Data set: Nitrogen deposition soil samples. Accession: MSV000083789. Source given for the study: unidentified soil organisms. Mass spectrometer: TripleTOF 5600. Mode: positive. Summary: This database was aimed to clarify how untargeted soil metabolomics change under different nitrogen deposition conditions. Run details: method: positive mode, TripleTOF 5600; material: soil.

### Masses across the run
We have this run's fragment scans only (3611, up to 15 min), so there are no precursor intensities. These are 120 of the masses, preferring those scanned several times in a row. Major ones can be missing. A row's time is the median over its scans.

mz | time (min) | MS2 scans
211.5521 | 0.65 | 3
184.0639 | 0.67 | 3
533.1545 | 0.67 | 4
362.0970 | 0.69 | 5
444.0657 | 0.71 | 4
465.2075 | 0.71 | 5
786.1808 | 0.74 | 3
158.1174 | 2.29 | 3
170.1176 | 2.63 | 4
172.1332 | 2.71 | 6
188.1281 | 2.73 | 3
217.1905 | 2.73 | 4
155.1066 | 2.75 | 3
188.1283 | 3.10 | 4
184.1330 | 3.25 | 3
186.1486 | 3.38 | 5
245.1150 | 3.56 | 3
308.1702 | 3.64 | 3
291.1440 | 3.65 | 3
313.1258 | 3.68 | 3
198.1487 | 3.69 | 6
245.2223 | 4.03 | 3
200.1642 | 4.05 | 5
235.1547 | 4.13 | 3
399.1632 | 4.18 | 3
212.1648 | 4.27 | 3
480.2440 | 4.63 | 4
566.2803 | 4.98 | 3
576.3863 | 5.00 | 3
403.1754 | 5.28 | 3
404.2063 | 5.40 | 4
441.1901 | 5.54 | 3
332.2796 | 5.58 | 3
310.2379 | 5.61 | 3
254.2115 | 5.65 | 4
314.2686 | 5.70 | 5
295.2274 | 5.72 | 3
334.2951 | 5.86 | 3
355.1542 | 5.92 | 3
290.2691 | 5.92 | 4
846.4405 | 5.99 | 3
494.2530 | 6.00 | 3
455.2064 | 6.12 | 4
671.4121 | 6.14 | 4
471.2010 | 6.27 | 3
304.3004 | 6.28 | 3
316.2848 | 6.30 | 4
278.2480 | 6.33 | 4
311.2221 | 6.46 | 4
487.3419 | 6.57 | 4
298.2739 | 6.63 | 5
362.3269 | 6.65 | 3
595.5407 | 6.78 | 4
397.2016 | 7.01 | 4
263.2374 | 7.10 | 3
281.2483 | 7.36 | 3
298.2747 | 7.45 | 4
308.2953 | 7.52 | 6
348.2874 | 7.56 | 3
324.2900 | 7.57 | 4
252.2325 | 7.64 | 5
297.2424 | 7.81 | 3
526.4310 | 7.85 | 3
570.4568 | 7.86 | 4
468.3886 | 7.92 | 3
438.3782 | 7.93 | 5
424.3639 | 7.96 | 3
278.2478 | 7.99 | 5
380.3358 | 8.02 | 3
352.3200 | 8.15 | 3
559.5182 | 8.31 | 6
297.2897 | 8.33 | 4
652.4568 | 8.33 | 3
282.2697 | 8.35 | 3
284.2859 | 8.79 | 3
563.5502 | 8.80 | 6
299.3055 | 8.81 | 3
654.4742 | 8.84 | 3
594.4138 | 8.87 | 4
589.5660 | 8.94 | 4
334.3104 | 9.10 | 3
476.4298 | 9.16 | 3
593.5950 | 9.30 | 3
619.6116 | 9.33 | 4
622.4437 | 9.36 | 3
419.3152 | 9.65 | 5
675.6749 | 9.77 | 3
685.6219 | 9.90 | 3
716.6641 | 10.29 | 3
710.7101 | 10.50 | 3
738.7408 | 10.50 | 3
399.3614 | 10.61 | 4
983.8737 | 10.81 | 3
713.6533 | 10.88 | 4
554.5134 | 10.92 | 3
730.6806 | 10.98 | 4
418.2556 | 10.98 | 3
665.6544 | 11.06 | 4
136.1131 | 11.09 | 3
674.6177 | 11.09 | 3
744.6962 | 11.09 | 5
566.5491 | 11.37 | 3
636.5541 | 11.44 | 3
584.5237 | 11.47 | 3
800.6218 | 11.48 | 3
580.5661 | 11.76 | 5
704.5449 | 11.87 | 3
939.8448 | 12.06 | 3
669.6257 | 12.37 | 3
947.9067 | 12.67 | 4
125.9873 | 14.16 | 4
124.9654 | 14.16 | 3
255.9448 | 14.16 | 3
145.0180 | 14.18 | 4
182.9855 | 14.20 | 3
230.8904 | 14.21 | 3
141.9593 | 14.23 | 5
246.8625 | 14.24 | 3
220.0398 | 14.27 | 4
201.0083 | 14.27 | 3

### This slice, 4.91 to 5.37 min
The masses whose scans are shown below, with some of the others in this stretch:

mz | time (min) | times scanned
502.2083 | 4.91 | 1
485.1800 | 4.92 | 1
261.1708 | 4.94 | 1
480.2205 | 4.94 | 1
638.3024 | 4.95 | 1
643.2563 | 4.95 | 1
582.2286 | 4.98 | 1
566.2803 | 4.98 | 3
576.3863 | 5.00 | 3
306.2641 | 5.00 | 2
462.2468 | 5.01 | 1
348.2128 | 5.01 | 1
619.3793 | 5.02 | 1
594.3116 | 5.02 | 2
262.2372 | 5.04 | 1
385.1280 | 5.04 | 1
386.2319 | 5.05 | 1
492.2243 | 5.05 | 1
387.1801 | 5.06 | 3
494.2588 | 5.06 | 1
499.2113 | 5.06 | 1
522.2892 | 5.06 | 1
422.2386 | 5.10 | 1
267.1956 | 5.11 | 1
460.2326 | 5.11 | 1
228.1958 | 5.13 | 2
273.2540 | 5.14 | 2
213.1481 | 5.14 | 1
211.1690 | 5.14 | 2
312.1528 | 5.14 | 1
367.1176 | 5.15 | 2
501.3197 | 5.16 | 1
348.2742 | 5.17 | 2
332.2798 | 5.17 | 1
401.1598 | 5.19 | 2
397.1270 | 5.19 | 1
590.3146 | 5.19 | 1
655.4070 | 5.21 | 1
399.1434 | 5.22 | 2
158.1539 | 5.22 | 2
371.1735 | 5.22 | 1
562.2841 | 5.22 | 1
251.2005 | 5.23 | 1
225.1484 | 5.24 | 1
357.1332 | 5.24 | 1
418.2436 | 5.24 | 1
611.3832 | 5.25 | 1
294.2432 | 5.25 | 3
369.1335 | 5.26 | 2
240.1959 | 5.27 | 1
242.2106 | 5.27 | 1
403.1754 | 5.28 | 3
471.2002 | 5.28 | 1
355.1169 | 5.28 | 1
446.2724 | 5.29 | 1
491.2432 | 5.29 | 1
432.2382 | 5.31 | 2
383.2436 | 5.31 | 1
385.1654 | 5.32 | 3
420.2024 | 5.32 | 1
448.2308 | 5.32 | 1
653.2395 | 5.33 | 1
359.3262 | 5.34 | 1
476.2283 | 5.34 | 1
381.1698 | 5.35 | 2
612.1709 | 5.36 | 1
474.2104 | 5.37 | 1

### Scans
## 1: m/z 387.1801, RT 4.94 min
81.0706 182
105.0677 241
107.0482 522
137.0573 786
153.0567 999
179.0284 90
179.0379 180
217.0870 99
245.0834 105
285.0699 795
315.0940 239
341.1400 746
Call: The ion is C22H27O6+. This scan alone may not settle the call.

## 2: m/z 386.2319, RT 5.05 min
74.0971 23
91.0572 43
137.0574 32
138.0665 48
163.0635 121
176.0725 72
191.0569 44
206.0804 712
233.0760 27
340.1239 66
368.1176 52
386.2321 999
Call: Tentative composition C23H32NO4+.
Fragment ions: 386.2321 = precursor | 206.0804 = C11H12NO3+ loss of C12H20O | 176.0725 = C10H10NO2+

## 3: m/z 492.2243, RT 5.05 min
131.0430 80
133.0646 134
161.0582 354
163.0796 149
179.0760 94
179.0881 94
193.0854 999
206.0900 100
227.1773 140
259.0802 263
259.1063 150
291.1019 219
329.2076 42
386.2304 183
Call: Likely formula C25H30O9 ([M+NH4]+, ion C25H34NO9+). This scan alone may not settle the call.
Possible structures for C25H30O9 [M+NH4]+ (probability): COCC=Cc1ccc(OC(COC(C)=O)C(OC(C)=O)c2ccc(O)c(OC)c2)c(OC)c1 (in silico) (8%) | COc1cc(C(OC)C(COC(C)=O)Oc2ccc(C=CCOC(C)=O)cc2OC)ccc1O (in silico) (7%) | something else (85%)
Fragment ions: 259.0802 = C11H15O7+ | 193.0854 = C11H13O3+ | 133.0646 = C9H9O+

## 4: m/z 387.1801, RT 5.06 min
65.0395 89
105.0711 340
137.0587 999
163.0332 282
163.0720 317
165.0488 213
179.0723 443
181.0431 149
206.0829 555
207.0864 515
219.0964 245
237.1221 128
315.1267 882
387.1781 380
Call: Tentative composition C22H27O6+.

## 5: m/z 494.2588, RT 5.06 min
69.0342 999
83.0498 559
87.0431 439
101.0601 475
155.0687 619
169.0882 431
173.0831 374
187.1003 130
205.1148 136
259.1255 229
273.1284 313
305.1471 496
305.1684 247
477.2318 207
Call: The ion is C22H40NO11+. Class: Carboxylic acids and derivatives.
Fragment ions: 477.2318 = C22H37O11+ loss of NH3 | 101.0601 = C5H9O2+ | 87.0431 = C4H7O2+ | 83.0498 = C5H7O+ | 69.0342 = C4H5O+

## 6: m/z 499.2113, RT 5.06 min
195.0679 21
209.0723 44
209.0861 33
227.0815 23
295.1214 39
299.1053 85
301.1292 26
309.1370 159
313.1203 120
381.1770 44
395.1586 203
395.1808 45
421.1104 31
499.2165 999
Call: Likely formula C22H36O11 ([M+Na]+, ion C22H36NaO11+). Class: Carboxylic acids and derivatives. Another ion of the same compound would help confirm this.
Fragment ions: 499.2165 = precursor | 395.1586 = C16H27O11+ loss of C6H9Na | 309.1370 = C16H21O6+

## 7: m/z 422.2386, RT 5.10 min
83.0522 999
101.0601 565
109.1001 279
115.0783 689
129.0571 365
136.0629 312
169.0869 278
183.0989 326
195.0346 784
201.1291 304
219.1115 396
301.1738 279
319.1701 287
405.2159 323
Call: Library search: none. No confident formula. Precursor loses NH3 to 405.2159.

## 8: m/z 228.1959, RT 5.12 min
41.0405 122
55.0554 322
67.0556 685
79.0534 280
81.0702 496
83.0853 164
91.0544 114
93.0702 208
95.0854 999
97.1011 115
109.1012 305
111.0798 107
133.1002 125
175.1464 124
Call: The ion is C13H26NO2+.
Fragment ions: 133.1002 = C10H13+ | 111.0798 = C7H11O+ loss of C6H15NO | 109.1012 = C8H13+ loss of C5H13NO2 | 97.1011 = C7H13+ loss of C6H13NO2 | 95.0854 = C7H11+ loss of C6H15NO2 | 93.0702 = C7H9+ | 91.0544 = C7H7+ | 83.0853 = C6H11+ loss of C7H15NO2 | 81.0702 = C6H9+ loss of C7H17NO2 | 79.0534 = C6H7+ | 67.0556 = C5H7+ loss of C8H19NO2 | 55.0554 = C4H7+ loss of C9H19NO2

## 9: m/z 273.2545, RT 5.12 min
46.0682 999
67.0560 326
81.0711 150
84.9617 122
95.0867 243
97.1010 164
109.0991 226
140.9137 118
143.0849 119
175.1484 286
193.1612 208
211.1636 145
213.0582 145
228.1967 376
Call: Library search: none. No confident formula. Precursor loses C2H7N to 228.1967. By mass alone: 97.1010 C7H13+, 95.0867 C7H11+, 81.0711 C6H9+, 67.0560 C5H7+.

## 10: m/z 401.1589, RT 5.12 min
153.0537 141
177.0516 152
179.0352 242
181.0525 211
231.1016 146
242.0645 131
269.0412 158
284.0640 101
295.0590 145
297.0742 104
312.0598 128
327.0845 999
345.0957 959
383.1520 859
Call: Formula only (level 4): C21H19F3N4O, [M+H]+.
Fragment ions: 383.1520 = C21H18F3N4+ loss of H2O | 345.0957 = C17H12F3N4O+ loss of C4H8 | 327.0845 = C17H10F3N4+ loss of C4H10O | 284.0640 = C15H8F2N3O+ loss of C6H12FN | 231.1016 = C12H14F3O+ loss of C9H6N4 | 153.0537 = C6H8F3O+

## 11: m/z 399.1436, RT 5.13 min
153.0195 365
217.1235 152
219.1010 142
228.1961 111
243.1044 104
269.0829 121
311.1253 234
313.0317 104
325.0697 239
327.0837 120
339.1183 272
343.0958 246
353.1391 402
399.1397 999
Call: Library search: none. No confident formula. Precursor loses CH2O2 to 353.1391.

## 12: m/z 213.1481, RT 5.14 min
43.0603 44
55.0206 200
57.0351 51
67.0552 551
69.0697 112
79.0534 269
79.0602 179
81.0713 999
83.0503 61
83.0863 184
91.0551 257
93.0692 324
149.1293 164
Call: The ion is C12H21O3+.
Possible structures (probability): oxacyclotridecane-2,3-dione, O=C1CCCCCCCCCCOC1=O as [M+H]+ (17%) | oxacyclotridecane-2,9-dione, O=C1CCCCCCC(=O)OCCCC1 as [M+H]+ (6%) | Dodecanedioic acid, O=C(O)CCCCCCCCCCC(=O)O as [M+H-H2O]+ (6%) | oxacyclotridecane-2,5-dione, O=C1CCCCCCCCOC(=O)CC1 as [M+H]+ (4%) | something else (67%)
Fragment ions: 93.0692 = C7H9+ loss of C5H12O3 | 91.0551 = C7H7+ | 83.0863 = C6H11+ loss of C6H10O3 | 83.0503 = C5H7O+ loss of C7H14O2 | 81.0713 = C6H9+ loss of C6H12O3 | 79.0534 = C6H7+ loss of C6H14O3 | 69.0697 = C5H9+ loss of C7H12O3 | 67.0552 = C5H7+ loss of C7H14O3 | 57.0351 = C3H5O+ loss of C9H16O2

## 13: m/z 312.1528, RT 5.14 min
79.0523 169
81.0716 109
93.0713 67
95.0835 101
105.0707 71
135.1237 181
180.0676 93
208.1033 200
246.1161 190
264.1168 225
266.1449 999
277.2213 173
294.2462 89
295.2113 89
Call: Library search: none. No confident formula. By mass alone: 105.0707 C8H9+, 93.0713 C7H9+, 81.0716 C6H9+.

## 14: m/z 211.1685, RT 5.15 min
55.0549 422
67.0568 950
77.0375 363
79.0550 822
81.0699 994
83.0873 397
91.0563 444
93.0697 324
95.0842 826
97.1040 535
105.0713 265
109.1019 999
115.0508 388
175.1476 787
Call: Probably FA 13:1;O, C13H24O3, as [M+H-H2O]+.
Fragment ions: 175.1476 = C13H19+ loss of 2 H2O | 109.1019 = C8H13+ loss of C5H10O2 | 105.0713 = C8H9+ | 95.0842 = C7H11+ loss of C6H12O2 | 93.0697 = C7H9+ loss of C6H14O2 | 83.0873 = C6H11+ loss of C7H12O2 | 81.0699 = C6H9+ loss of C7H14O2 | 79.0550 = C6H7+ loss of C7H16O2 | 77.0375 = C6H5+ | 55.0549 = C4H7+ loss of C9H16O2

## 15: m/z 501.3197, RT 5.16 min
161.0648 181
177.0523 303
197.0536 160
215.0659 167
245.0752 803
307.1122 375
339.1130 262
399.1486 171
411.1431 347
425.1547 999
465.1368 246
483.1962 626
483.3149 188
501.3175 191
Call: Tentative composition C30H45O6+. Another ion of the same compound would help confirm this. Some main peaks are unassigned, so the spectrum may be mixed.

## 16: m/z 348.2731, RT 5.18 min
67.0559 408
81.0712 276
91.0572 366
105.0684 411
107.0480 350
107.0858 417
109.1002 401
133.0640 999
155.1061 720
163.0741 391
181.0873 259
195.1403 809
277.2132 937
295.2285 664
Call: Tentative composition C18H38NO5+. Class: Fatty Acyls.
Fragment ions: 295.2285 = C18H31O3+ loss of 2 H2O + NH3 | 181.0873 = C10H13O3+ | 163.0741 = C10H11O2+ | 155.1061 = C9H15O2+ | 133.0640 = C9H9O+ | 109.1002 = C8H13+ | 107.0858 = C8H11+ | 107.0480 = C7H7O+ | 81.0712 = C6H9+ | 67.0559 = C5H7+

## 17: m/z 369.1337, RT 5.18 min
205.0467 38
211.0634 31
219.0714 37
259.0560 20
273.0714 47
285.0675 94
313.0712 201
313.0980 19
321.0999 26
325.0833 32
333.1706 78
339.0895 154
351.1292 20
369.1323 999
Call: The ion is C21H21O6+. This scan alone may not settle the call.

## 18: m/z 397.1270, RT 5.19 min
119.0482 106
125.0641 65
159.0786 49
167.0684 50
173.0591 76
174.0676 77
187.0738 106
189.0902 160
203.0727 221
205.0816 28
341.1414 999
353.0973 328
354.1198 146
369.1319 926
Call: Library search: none. No confident formula. Precursor loses CO to 369.1319, HNCO to 354.1198.

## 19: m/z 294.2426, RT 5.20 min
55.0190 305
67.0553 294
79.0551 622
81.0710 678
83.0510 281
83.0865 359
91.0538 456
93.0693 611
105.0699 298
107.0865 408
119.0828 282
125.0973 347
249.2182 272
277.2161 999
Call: The ion is C18H32NO2+.
Fragment ions: 277.2161 = C18H29O2+ loss of NH3 | 125.0973 = C8H13O+ loss of C10H19NO | 107.0865 = C8H11+ loss of C10H21NO2 | 105.0699 = C8H9+ loss of C10H23NO2 | 93.0693 = C7H9+ | 91.0538 = C7H7+ | 83.0865 = C6H11+ | 83.0510 = C5H7O+ | 81.0710 = C6H9+ | 79.0551 = C6H7+ | 67.0553 = C5H7+ | 55.0190 = C3H3O+

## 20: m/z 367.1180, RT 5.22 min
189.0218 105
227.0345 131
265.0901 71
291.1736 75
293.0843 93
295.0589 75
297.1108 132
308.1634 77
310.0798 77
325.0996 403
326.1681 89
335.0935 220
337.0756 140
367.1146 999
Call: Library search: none. No confident formula. Precursor loses CH4O to 335.0935.

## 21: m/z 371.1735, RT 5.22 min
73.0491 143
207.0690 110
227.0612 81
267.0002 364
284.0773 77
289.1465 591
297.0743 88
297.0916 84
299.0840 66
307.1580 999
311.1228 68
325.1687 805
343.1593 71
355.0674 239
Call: Tentatively O=C(C=Cc1ccccc1)NCCCCNC(=O)C=Cc1ccccc1 (C22H24N2O2, [M+Na]+). Another ion of the same compound would help confirm this.
Fragment ions: 325.1687 = C21H22N2Na+ loss of CH2O2 | 297.0916 = C19H14NaO2+ loss of C3H10N2

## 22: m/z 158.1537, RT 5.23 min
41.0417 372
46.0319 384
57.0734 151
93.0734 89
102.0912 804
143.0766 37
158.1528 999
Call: The ion is C9H20NO+. This scan alone may not settle the call.

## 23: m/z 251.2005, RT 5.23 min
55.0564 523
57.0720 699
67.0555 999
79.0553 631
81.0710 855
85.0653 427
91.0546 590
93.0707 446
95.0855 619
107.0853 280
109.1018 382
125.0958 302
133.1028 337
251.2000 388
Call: The ion is C16H27O2+.
Fragment ions: 251.2000 = precursor | 133.1028 = C10H13+ loss of C6H14O2 | 125.0958 = C8H13O+ loss of C8H14O | 109.1018 = C8H13+ loss of C8H14O2 | 107.0853 = C8H11+ loss of C8H16O2 | 95.0855 = C7H11+ loss of C9H16O2 | 93.0707 = C7H9+ loss of C9H18O2 | 91.0546 = C7H7+ loss of C9H20O2 | 85.0653 = C5H9O+ loss of C11H18O | 81.0710 = C6H9+ loss of C10H18O2 | 79.0553 = C6H7+ loss of C10H20O2 | 67.0555 = C5H7+ loss of C11H20O2

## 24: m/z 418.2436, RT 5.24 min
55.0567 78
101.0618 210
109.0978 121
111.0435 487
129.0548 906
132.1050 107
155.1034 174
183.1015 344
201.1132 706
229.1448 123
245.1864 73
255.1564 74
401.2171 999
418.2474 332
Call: The ion is C20H36NO8+.
Fragment ions: 418.2474 = precursor | 401.2171 = C20H33O8+ loss of NH3 | 229.1448 = C12H21O4+ loss of C8H15NO4 | 201.1132 = C10H17O4+ | 183.1015 = C10H15O3+ | 129.0548 = C6H9O3+ | 111.0435 = C6H7O2+

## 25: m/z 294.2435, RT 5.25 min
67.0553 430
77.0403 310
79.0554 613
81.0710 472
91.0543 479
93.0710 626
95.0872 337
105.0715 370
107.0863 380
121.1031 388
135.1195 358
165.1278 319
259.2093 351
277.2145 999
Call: The ion is C18H32NO2+.
Fragment ions: 277.2145 = C18H29O2+ loss of NH3 | 165.1278 = C11H17O+ loss of C7H15NO | 107.0863 = C8H11+ loss of C10H21NO2 | 105.0715 = C8H9+ loss of C10H23NO2 | 95.0872 = C7H11+ loss of C11H21NO2 | 93.0710 = C7H9+ | 91.0543 = C7H7+ | 81.0710 = C6H9+ | 79.0554 = C6H7+ | 77.0403 = C6H5+ | 67.0553 = C5H7+

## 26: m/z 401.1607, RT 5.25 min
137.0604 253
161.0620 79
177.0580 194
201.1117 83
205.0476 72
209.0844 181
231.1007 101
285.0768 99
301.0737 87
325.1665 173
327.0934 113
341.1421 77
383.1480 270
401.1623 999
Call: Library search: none. No confident formula. Precursor loses H2O to 383.1480, C2H4O2 to 341.1421.

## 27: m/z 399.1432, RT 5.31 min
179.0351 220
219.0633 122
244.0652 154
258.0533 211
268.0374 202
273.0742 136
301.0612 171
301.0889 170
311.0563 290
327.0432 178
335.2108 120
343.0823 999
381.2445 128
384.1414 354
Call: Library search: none. No confident formula. Precursor loses C4H8 to 343.0823.

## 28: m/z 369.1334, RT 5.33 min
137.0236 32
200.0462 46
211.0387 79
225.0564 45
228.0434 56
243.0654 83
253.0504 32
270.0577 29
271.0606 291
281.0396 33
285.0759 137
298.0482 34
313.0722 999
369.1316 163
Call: Likely formula C21H20O6 ([M+H]+, ion C21H21O6+).
Possible structures for C21H20O6 [M+H]+ (probability): Glycycoumarin, COc1c(CC=C(C)C)c(O)cc2oc(=O)c(-c3ccc(O)cc3O)cc12 (29%) | Glicoricone, COc1c(CC=C(C)C)c(O)cc(O)c1-c1coc2cc(O)ccc2c1=O (8%) | 7-O-Methylluteone, COc1cc2occ(-c3ccc(O)cc3O)c(=O)c2c(O)c1CC=C(C)C (6%) | COc1cc(O)c(CC=C(C)C)c(O)c1-c1coc2cc(O)ccc2c1=O (in silico) (5%) | COc1cc(-c2coc3c(CC=C(C)C)c(O)ccc3c2=O)c(O)cc1O (in silico) (4%) | something else (48%)
Fragment ions: 369.1316 = precursor | 313.0722 = C17H13O6+ loss of C4H8 | 285.0759 = C16H13O5+ loss of C5H8O | 271.0606 = C15H11O5+ loss of C6H10O | 243.0654 = C14H11O4+ loss of C7H10O2 | 225.0564 = C14H9O3+ loss of C7H12O3 | 211.0387 = C13H7O3+ loss of C8H14O3

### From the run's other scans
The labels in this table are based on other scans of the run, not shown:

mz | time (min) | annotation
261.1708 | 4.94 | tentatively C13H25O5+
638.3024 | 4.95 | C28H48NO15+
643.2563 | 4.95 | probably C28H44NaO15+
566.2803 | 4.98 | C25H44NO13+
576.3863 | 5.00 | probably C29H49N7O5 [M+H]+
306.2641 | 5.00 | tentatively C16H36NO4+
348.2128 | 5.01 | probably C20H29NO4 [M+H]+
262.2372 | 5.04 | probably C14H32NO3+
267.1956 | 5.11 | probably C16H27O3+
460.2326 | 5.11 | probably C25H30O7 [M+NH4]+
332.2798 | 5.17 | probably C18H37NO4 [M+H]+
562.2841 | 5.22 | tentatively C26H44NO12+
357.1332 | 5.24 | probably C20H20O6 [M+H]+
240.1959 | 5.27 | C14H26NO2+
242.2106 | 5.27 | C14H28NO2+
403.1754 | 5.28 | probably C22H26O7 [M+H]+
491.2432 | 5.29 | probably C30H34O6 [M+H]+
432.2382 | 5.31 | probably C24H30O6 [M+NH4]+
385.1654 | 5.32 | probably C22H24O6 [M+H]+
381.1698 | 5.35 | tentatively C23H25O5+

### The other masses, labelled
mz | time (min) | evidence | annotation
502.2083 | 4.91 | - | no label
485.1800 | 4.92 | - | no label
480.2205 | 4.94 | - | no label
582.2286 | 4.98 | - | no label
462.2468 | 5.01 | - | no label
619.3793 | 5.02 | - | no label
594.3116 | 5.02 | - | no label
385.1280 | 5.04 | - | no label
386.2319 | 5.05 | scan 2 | tentatively C23H32NO4+
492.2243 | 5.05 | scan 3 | probably C25H30O9 [M+NH4]+
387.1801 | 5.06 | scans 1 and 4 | probably C22H27O6+
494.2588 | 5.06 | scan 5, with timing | probably [M+NH4]+ of the molecule that gives 499.2113 (C22H36O11)
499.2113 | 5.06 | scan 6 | probably C22H36O11 [M+Na]+
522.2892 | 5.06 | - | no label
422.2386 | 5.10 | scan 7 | no label
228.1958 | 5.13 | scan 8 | C13H26NO2+
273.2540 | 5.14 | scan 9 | no label
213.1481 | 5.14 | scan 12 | C12H21O3+
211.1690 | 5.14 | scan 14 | likely FA 13:1;O, C13H24O3 [M+H-H2O]+
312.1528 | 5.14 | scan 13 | no label
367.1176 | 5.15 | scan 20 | no label
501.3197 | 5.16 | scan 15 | tentatively C30H45O6+ (the spectrum may be mixed)
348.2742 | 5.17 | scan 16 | tentatively C18H38NO5+
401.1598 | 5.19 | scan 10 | probably C21H19F3N4O [M+H]+
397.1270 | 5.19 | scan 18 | no label
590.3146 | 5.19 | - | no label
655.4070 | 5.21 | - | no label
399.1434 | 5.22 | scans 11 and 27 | no label
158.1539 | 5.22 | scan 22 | probably C9H20NO+
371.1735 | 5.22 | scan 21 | tentatively O=C(C=Cc1ccccc1)NCCCCNC(=O)C=Cc1ccccc1, C22H24N2O2 [M+Na]+
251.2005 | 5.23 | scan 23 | C16H27O2+
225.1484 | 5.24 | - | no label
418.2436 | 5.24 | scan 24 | C20H36NO8+
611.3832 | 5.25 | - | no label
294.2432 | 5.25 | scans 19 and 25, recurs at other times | C18H32NO2+ (perhaps background, or a peak's tail)
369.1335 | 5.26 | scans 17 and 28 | probably C21H20O6 [M+H]+
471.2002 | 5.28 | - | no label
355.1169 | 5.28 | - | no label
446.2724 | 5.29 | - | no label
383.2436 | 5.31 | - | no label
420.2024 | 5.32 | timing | probably [M+NH4]+ of the molecule that gives 403.1754 (C22H26O7)
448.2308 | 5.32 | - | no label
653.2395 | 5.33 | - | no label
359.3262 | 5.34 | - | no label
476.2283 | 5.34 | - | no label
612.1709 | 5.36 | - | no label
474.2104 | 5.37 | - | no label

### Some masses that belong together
- At 5.06 min, 2 masses probably come from one molecule, C22H36O11: 499.2113 [M+Na]+ and 494.2588 [M+NH4]+.
- At 5.28 min, 2 masses probably come from one molecule, C22H26O7: 403.1754 [M+H]+ and 420.2024 [M+NH4]+.